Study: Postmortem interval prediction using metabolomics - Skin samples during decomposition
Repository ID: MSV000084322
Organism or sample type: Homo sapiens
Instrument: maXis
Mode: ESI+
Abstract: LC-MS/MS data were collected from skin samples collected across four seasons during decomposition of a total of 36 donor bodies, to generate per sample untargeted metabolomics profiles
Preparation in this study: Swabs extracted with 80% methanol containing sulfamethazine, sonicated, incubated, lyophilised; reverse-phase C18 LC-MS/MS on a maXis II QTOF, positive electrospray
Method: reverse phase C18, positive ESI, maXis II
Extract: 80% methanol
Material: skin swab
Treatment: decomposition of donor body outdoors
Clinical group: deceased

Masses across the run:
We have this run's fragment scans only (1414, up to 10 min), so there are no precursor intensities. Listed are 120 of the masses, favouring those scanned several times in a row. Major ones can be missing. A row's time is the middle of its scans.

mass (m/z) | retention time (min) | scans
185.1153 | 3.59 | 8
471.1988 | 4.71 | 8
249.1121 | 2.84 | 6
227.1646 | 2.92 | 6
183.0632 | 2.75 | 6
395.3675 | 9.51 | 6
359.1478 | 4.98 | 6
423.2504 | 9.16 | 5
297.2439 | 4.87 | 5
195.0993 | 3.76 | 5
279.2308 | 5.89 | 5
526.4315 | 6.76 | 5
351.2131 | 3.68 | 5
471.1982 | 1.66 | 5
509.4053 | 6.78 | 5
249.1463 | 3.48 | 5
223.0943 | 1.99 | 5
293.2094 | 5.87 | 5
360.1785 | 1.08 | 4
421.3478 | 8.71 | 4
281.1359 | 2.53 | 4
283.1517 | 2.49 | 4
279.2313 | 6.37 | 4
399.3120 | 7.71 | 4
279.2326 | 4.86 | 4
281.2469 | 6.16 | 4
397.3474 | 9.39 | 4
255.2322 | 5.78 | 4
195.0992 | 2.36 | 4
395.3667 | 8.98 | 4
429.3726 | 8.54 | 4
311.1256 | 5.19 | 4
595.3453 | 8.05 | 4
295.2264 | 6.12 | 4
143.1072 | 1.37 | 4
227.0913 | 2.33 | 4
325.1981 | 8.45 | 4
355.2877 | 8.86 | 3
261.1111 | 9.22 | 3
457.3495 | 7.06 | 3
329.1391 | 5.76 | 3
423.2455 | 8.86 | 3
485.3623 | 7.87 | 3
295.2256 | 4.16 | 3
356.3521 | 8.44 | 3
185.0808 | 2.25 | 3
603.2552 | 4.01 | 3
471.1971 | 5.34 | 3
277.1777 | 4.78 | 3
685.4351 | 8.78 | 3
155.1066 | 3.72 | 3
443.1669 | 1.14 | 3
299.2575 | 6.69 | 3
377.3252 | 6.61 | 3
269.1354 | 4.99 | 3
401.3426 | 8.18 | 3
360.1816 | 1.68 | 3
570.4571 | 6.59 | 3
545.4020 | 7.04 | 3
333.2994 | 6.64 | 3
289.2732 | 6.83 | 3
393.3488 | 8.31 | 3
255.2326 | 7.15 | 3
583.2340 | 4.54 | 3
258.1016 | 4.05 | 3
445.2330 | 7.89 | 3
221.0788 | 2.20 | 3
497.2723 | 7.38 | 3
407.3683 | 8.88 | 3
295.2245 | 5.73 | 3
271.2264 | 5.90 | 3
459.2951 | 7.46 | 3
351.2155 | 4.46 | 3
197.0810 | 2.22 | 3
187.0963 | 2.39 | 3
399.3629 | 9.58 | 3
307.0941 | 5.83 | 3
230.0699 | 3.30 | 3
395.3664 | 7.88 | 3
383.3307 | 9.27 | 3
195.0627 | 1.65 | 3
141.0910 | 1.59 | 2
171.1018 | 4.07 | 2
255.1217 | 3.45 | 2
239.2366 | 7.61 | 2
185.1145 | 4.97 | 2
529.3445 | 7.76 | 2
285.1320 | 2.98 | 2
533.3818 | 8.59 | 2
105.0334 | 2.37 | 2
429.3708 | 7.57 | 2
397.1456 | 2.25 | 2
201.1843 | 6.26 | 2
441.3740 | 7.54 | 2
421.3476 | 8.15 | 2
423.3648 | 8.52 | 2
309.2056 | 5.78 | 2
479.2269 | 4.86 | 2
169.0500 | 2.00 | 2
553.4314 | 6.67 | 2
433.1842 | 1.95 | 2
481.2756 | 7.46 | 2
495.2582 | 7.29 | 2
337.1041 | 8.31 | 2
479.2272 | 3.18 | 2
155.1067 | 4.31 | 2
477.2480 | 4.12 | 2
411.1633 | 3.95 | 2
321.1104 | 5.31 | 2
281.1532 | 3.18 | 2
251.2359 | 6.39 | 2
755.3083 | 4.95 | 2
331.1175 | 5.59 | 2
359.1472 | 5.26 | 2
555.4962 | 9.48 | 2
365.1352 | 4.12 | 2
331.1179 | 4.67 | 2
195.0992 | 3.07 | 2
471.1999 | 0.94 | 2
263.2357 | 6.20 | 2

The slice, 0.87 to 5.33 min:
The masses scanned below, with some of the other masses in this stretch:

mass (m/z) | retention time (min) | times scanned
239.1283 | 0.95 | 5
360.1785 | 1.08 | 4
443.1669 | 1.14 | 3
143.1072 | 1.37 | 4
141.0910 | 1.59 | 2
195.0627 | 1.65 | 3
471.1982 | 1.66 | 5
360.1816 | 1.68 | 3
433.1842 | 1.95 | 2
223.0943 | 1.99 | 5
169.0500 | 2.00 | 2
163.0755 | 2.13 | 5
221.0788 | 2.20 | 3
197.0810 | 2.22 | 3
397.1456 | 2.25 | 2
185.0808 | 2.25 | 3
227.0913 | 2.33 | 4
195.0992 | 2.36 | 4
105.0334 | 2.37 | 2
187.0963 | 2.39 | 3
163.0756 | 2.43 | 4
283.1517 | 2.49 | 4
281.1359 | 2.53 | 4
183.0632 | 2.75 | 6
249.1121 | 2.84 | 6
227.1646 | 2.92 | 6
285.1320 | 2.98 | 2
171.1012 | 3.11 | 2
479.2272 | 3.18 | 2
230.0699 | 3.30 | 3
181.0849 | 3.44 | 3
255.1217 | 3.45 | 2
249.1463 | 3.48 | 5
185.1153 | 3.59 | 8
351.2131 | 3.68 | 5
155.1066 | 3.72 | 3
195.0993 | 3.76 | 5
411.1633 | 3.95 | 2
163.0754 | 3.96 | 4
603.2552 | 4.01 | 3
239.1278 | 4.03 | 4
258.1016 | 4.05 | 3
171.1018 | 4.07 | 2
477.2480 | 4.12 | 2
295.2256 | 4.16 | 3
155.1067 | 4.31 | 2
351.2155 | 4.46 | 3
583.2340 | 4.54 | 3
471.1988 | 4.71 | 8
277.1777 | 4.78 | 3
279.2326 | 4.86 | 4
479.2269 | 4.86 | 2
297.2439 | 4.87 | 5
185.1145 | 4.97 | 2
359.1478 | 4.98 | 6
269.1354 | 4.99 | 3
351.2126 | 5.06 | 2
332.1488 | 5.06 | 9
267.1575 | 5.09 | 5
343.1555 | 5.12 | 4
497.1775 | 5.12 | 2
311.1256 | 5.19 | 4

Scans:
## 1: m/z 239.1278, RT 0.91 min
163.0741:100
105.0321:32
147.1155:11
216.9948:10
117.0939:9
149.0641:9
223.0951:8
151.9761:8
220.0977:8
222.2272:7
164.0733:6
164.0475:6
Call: C13H19O4+; most likely C13H18O4 as [M+H]+. No structure assigned. (p = 0.95).
Peak formulas, by exact mass:
105.0321: C7H5O+
147.1155: C11H15+ (loss of C2H4O4)
163.0741: C10H11O2+ (loss of C3H8O2)
223.0951: C12H15O4+ (loss of CH4)

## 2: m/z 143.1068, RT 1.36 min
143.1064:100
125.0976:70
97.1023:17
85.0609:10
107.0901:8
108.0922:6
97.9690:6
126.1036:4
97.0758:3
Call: C8H15O2+; most likely C8H14O2 as [M+H]+. No structure assigned. (p = 0.98).
Chance of each structure for C8H14O2 [M+H]+:
8% gamma-Octanolactone, CCCCC1CCC(=O)O1
4% 3,6-Octanedione, CCC(=O)CCC(=O)CC
4% 6-methylheptane-2,5-dione, CC(=O)CCC(=O)C(C)C
3% 3-methylheptane-2,6-dione, CC(=O)CCC(C)C(C)=O
3% 2,5-Octanedione, CCCC(=O)CCC(C)=O
78% none of these
Peak formulas, by exact mass:
97.1023: C7H13+ (loss of CH2O2)
125.0976: C8H13O+ (loss of H2O)
143.1064: C8H15O2+ precursor

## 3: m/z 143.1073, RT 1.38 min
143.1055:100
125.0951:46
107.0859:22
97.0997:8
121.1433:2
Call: C8H15O2+; most likely C8H14O2 as [M+H]+. No structure assigned. (p = 0.97).
Chance of each structure for C8H14O2 [M+H]+:
16% gamma-Octanolactone, CCCCC1CCC(=O)O1
8% CCCC1CCCC(=O)O1
76% none of these
Peak formulas, by exact mass:
97.0997: C7H13+ (loss of CH2O2)
107.0859: C8H11+ (loss of 2 H2O)
125.0951: C8H13O+ (loss of H2O)
143.1055: C8H15O2+ precursor

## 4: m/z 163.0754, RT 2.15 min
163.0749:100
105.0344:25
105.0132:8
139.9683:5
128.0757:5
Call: Composition C10H11O2+; not identified further. (p = 0.96).
Chance of each structure:
20% Benzoylacetone, CC(=O)CC(=O)c1ccccc1 as [M+H]+
20% Allyl benzoate, C=CCOC(=O)c1ccccc1 as [M+H]+
8% 3-hydroxypropyl benzoate, O=C(OCCCO)c1ccccc1 as [M+H-H2O]+
4% cyclopropyl benzoate, O=C(OC1CC1)c1ccccc1 as [M+H]+
48% none of these
Peak formulas, by exact mass:
105.0344: C7H5O+ (loss of C3H6O)
163.0749: C10H11O2+ precursor

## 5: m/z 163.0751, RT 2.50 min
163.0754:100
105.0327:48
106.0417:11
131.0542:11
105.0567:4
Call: Composition C10H11O2+; not identified further. (p = 1.00).
Chance of each structure for C10H10O2 [M+H]+:
15% Benzoylacetone, CC(=O)CC(=O)c1ccccc1
14% Allyl benzoate, C=CCOC(=O)c1ccccc1
71% none of these
Peak formulas, by exact mass:
105.0327: C7H5O+ (loss of C3H6O)
163.0754: C10H11O2+ precursor

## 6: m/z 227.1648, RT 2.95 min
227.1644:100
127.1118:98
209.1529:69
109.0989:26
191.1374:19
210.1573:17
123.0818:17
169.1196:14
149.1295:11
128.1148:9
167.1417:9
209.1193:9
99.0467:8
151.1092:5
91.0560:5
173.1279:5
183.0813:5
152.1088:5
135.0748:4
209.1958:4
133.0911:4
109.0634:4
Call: C13H23O3+; most likely C13H22O3 as [M+H]+. No structure assigned. (p = 0.91).
Peak formulas, by exact mass:
91.0560: C7H7+
123.0818: C8H11O+
127.1118: C8H15O+
167.1417: C11H19O+ (loss of C2H4O2)
209.1529: C13H21O2+ (loss of H2O)
227.1644: C13H23O3+ precursor

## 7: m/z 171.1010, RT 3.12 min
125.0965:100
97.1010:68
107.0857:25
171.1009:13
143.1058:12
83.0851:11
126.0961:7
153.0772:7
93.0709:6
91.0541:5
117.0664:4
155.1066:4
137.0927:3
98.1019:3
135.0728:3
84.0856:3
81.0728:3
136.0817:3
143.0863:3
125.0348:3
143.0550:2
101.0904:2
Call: Composition C9H15O3+; not identified further. (p = 0.98).
Peak formulas, by exact mass:
83.0851: C6H11+ (loss of C3H4O3)
91.0541: C7H7+
93.0709: C7H9+ (loss of C2H6O3)
97.1010: C7H13+ (loss of C2H2O3)
107.0857: C8H11+ (loss of CH2O2 + H2O)
125.0965: C8H13O+ (loss of CH2O2)
143.1058: C8H15O2+ (loss of CO)
171.1009: C9H15O3+ precursor

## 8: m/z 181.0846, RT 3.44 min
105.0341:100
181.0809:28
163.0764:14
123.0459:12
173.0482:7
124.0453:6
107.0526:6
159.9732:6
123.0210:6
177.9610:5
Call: C10H13O3+; most likely C10H12O3 as [M+H]+. No structure assigned. (p = 0.95).
Chance of each structure for C10H12O3 [M+H]+:
11% 2-hydroxypropyl benzoate, CC(O)COC(=O)c1ccccc1
7% 3-hydroxypropyl benzoate, O=C(OCCCO)c1ccccc1
82% none of these
Peak formulas, by exact mass:
105.0341: C7H5O+ (loss of C3H8O2)
123.0459: C7H7O2+ (loss of C3H6O)
163.0764: C10H11O2+ (loss of H2O)

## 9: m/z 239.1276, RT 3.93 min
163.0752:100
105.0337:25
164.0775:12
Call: C13H19O4+; most likely C13H18O4 as [M+H]+. No structure assigned. (p = 1.00).
Peak formulas, by exact mass:
105.0337: C7H5O+
163.0752: C10H11O2+ (loss of C3H8O2)

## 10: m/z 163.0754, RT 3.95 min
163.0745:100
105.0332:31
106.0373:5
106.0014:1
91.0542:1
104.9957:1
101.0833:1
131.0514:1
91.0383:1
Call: Composition C10H11O2+; not identified further. Possibly formed in the source. (p = 1.00).
Peak formulas, by exact mass:
91.0542: C7H7+ (loss of C3H4O2)
105.0332: C7H5O+ (loss of C3H6O)
163.0745: C10H11O2+ precursor

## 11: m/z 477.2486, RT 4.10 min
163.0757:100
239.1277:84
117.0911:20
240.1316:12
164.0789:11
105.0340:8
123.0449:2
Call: Composition C26H37O8+; not identified further. (p = 0.99). Likely class: Benzene and substituted derivatives.
Peak formulas, by exact mass:
105.0340: C7H5O+
117.0911: C6H13O2+
163.0757: C10H11O2+
239.1277: C13H19O4+

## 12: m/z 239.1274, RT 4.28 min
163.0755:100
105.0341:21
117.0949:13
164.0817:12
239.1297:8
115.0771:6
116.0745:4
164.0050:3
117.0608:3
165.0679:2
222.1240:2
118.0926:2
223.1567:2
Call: C13H19O4+; most likely C13H18O4 as [M+H]+. No structure assigned. (p = 0.97).
Peak formulas, by exact mass:
105.0341: C7H5O+
115.0771: C6H11O2+
163.0755: C10H11O2+ (loss of C3H8O2)
239.1297: C13H19O4+ precursor

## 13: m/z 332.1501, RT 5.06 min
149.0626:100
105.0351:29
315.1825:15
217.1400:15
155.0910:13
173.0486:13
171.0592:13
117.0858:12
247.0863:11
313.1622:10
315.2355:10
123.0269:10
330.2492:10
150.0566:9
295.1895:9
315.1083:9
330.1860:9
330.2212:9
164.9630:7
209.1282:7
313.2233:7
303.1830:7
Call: Tentative composition C18H22NO5+. A better scan would help confirm this. Some main peaks are unassigned, so the spectrum may be mixed.

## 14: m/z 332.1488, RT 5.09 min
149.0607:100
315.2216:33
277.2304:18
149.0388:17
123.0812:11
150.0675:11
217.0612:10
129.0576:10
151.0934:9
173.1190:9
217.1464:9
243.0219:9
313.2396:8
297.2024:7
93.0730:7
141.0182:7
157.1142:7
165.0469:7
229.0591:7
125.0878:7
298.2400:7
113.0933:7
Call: Tentative composition C18H22NO5+. (p = 0.54).
Peak formulas, by exact mass:
123.0812: C8H11O+
141.0182: C6H5O4+
149.0607: C9H9O2+
173.1190: C9H17O3+

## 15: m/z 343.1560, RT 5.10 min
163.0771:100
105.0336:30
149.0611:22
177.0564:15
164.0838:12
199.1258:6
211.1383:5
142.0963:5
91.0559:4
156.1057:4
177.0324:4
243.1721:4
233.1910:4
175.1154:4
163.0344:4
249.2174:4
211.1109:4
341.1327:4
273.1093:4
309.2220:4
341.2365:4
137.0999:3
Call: [M+H]+ of C20H22O5; probably Di(propylene glycol) dibenzoate, CC(COCC(C)OC(=O)c1ccccc1)OC(=O)c1ccccc1 or a near isomer. (p = 0.74).
Chance of each structure for C20H22O5 [M+H]+:
43% Di(propylene glycol) dibenzoate, CC(COCC(C)OC(=O)c1ccccc1)OC(=O)c1ccccc1
9% 2-(2-benzoyloxypropoxy)propyl benzoate, CC(COC(=O)c1ccccc1)OCC(C)OC(=O)c1ccccc1
5% 3-(3-benzoyloxypropoxy)propyl benzoate, O=C(OCCCOCCCOC(=O)c1ccccc1)c1ccccc1
43% none of these
Peak formulas, by exact mass:
91.0559: C7H7+
105.0336: C7H5O+
149.0611: C9H9O2+
163.0771: C10H11O2+
177.0564: C10H9O3+
243.1721: C17H23O+ (loss of C3O4)

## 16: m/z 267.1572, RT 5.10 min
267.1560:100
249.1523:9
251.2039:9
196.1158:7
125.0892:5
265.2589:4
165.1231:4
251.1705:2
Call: Tentative composition C15H23O4+. A better scan would help confirm this.

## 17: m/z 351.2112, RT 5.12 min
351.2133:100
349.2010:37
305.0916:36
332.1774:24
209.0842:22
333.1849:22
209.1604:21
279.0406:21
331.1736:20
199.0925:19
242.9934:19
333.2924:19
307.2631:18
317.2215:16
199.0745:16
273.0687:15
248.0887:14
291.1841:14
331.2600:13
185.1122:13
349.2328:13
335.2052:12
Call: Tentative composition C18H32NaO5+. Another ion of the same compound would help confirm this. Some main peaks are unassigned, so the spectrum may be mixed.

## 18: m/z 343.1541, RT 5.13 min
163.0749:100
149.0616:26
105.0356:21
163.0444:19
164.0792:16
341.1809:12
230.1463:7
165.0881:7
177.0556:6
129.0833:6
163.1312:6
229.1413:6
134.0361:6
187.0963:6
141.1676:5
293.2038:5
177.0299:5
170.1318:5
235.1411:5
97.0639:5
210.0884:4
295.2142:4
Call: [M+H]+ of C20H22O5; probably Di(propylene glycol) dibenzoate, CC(COCC(C)OC(=O)c1ccccc1)OC(=O)c1ccccc1 or a near isomer. (p = 0.74).
Chance of each structure for C20H22O5 [M+H]+:
43% Di(propylene glycol) dibenzoate, CC(COCC(C)OC(=O)c1ccccc1)OC(=O)c1ccccc1
57% none of these
Peak formulas, by exact mass:
97.0639: C6H9O+
163.0749: C10H11O2+
177.0556: C10H9O3+
187.0963: C9H15O4+

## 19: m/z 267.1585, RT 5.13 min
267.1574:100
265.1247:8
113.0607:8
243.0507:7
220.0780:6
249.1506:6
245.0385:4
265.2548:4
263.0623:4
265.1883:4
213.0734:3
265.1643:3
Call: Tentative composition C15H23O4+. A better scan would help confirm this.

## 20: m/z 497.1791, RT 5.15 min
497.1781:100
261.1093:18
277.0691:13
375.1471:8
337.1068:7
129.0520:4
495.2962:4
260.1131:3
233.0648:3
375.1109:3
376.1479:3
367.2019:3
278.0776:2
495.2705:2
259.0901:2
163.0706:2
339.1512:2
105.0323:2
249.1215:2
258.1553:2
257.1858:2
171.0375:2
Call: C25H30NaO9+; most likely C25H30O9 as [M+Na]+. No structure assigned. A better scan would help confirm this. (p = 0.84).
Peak formulas, by exact mass:
129.0520: C4H10NaO3+
261.1093: C13H18NaO4+
375.1109: C19H19O8+
375.1471: C20H23O7+
497.1781: C25H30NaO9+ precursor

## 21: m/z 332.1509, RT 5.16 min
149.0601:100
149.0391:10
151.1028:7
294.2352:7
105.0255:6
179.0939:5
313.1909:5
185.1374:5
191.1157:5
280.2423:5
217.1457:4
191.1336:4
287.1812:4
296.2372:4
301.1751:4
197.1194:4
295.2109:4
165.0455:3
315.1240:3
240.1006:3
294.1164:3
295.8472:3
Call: Composition C18H22NO5+; not identified further. A better scan would help confirm this. (p = 0.96).
Peak formulas, by exact mass:
149.0601: C9H9O2+

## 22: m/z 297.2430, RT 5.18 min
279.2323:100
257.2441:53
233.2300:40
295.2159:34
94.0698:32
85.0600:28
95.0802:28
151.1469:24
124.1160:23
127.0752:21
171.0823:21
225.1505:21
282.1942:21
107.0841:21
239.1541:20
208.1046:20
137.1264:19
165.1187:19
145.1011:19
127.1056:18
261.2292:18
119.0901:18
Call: Tentative composition C18H33O3+. Some main peaks are unassigned, so the spectrum may be mixed.

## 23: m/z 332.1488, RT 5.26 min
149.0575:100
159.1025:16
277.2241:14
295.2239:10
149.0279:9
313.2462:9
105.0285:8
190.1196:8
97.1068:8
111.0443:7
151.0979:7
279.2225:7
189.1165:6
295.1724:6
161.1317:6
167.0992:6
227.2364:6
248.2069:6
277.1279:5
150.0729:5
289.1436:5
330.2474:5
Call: Composition C18H22NO5+; not identified further. A better scan would help confirm this. Some main peaks are unassigned, so the spectrum may be mixed.

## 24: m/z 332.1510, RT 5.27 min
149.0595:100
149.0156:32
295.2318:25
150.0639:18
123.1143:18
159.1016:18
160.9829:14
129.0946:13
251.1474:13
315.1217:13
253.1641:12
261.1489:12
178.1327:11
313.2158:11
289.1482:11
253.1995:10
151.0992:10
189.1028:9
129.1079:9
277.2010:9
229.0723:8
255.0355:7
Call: Tentative composition C18H22NO5+. A better scan would help confirm this. Some main peaks are unassigned, so the spectrum may be mixed.

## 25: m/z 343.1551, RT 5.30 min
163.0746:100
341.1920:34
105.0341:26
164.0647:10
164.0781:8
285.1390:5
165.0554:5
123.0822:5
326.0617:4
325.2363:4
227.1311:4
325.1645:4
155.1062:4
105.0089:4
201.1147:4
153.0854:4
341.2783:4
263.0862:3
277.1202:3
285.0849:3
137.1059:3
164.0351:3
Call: [M+H]+ of C20H22O5; best candidate, uncertain: Di(propylene glycol) dibenzoate, CC(COCC(C)OC(=O)c1ccccc1)OC(=O)c1ccccc1. (p = 0.63).
Chance of each structure for C20H22O5 [M+H]+:
63% Di(propylene glycol) dibenzoate, CC(COCC(C)OC(=O)c1ccccc1)OC(=O)c1ccccc1
9% 2-(2-benzoyloxypropoxy)propyl benzoate, CC(COC(=O)c1ccccc1)OCC(C)OC(=O)c1ccccc1
5% 3-(3-benzoyloxypropoxy)propyl benzoate, O=C(OCCCOCCCOC(=O)c1ccccc1)c1ccccc1
23% none of these
Peak formulas, by exact mass:
105.0341: C7H5O+
123.0822: C8H11O+
163.0746: C10H11O2+
165.0554: C9H9O3+

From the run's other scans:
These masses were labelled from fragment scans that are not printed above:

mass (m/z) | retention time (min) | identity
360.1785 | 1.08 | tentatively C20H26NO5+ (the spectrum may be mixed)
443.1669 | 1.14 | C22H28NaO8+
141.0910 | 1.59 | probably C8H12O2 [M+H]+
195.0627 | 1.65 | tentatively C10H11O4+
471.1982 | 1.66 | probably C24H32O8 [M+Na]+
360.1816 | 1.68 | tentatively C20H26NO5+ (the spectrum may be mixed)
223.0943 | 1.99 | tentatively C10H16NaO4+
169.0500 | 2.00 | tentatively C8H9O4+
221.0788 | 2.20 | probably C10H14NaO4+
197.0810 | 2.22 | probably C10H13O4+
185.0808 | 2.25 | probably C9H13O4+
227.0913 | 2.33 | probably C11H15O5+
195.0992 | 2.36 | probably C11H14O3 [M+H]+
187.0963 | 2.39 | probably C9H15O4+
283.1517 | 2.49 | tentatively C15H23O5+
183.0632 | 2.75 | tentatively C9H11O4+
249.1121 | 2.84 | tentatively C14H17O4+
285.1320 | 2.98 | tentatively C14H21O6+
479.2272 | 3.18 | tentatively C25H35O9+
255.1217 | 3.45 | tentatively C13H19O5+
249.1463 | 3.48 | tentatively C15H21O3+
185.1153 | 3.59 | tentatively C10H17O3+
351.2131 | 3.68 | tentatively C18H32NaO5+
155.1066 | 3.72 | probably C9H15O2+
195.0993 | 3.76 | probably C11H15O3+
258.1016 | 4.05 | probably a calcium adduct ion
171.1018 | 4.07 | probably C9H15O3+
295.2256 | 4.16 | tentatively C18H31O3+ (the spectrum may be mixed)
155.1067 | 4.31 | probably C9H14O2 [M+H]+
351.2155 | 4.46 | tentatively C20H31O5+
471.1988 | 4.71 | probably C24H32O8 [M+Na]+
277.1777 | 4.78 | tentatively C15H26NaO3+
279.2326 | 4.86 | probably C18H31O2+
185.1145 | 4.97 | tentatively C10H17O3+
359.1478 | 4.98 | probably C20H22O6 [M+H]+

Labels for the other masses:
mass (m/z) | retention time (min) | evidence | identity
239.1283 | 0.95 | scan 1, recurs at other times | probably C13H18O4 [M+H]+ (perhaps background, or a peak's tail)
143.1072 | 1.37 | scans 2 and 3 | probably C8H14O2 [M+H]+
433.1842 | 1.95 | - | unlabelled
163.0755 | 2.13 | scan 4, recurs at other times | C10H11O2+ (perhaps background, or a peak's tail)
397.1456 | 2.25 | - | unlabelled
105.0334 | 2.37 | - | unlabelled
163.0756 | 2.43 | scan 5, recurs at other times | C10H11O2+ (perhaps background, or a peak's tail)
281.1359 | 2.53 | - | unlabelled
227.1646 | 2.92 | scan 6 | probably C13H22O3 [M+H]+
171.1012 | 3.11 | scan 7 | C9H15O3+
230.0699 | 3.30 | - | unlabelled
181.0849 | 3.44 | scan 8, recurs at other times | probably C10H12O3 [M+H]+ (perhaps background, or a peak's tail)
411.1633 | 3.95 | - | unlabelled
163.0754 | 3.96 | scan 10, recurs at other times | C10H11O2+ (perhaps background, or a peak's tail)
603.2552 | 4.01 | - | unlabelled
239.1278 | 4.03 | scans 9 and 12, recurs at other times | probably C13H18O4 [M+H]+ (perhaps background, or a peak's tail)
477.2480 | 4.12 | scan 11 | C26H37O8+
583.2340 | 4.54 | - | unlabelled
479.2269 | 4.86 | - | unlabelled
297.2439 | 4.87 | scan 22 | tentatively C18H33O3+ (the spectrum may be mixed)
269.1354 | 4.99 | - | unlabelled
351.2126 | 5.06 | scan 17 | tentatively C18H32NaO5+ (the spectrum may be mixed)
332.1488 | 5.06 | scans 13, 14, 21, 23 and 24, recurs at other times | tentatively C18H22NO5+ (the spectrum may be mixed) (perhaps background, or a peak's tail)
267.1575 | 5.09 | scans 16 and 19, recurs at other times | tentatively C15H23O4+ (perhaps background, or a peak's tail)
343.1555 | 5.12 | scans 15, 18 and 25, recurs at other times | likely Di(propylene glycol) dibenzoate or an isomer, C20H22O5 [M+H]+, usually a lab contaminant (perhaps background, or a peak's tail)
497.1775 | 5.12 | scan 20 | probably C25H30O9 [M+Na]+
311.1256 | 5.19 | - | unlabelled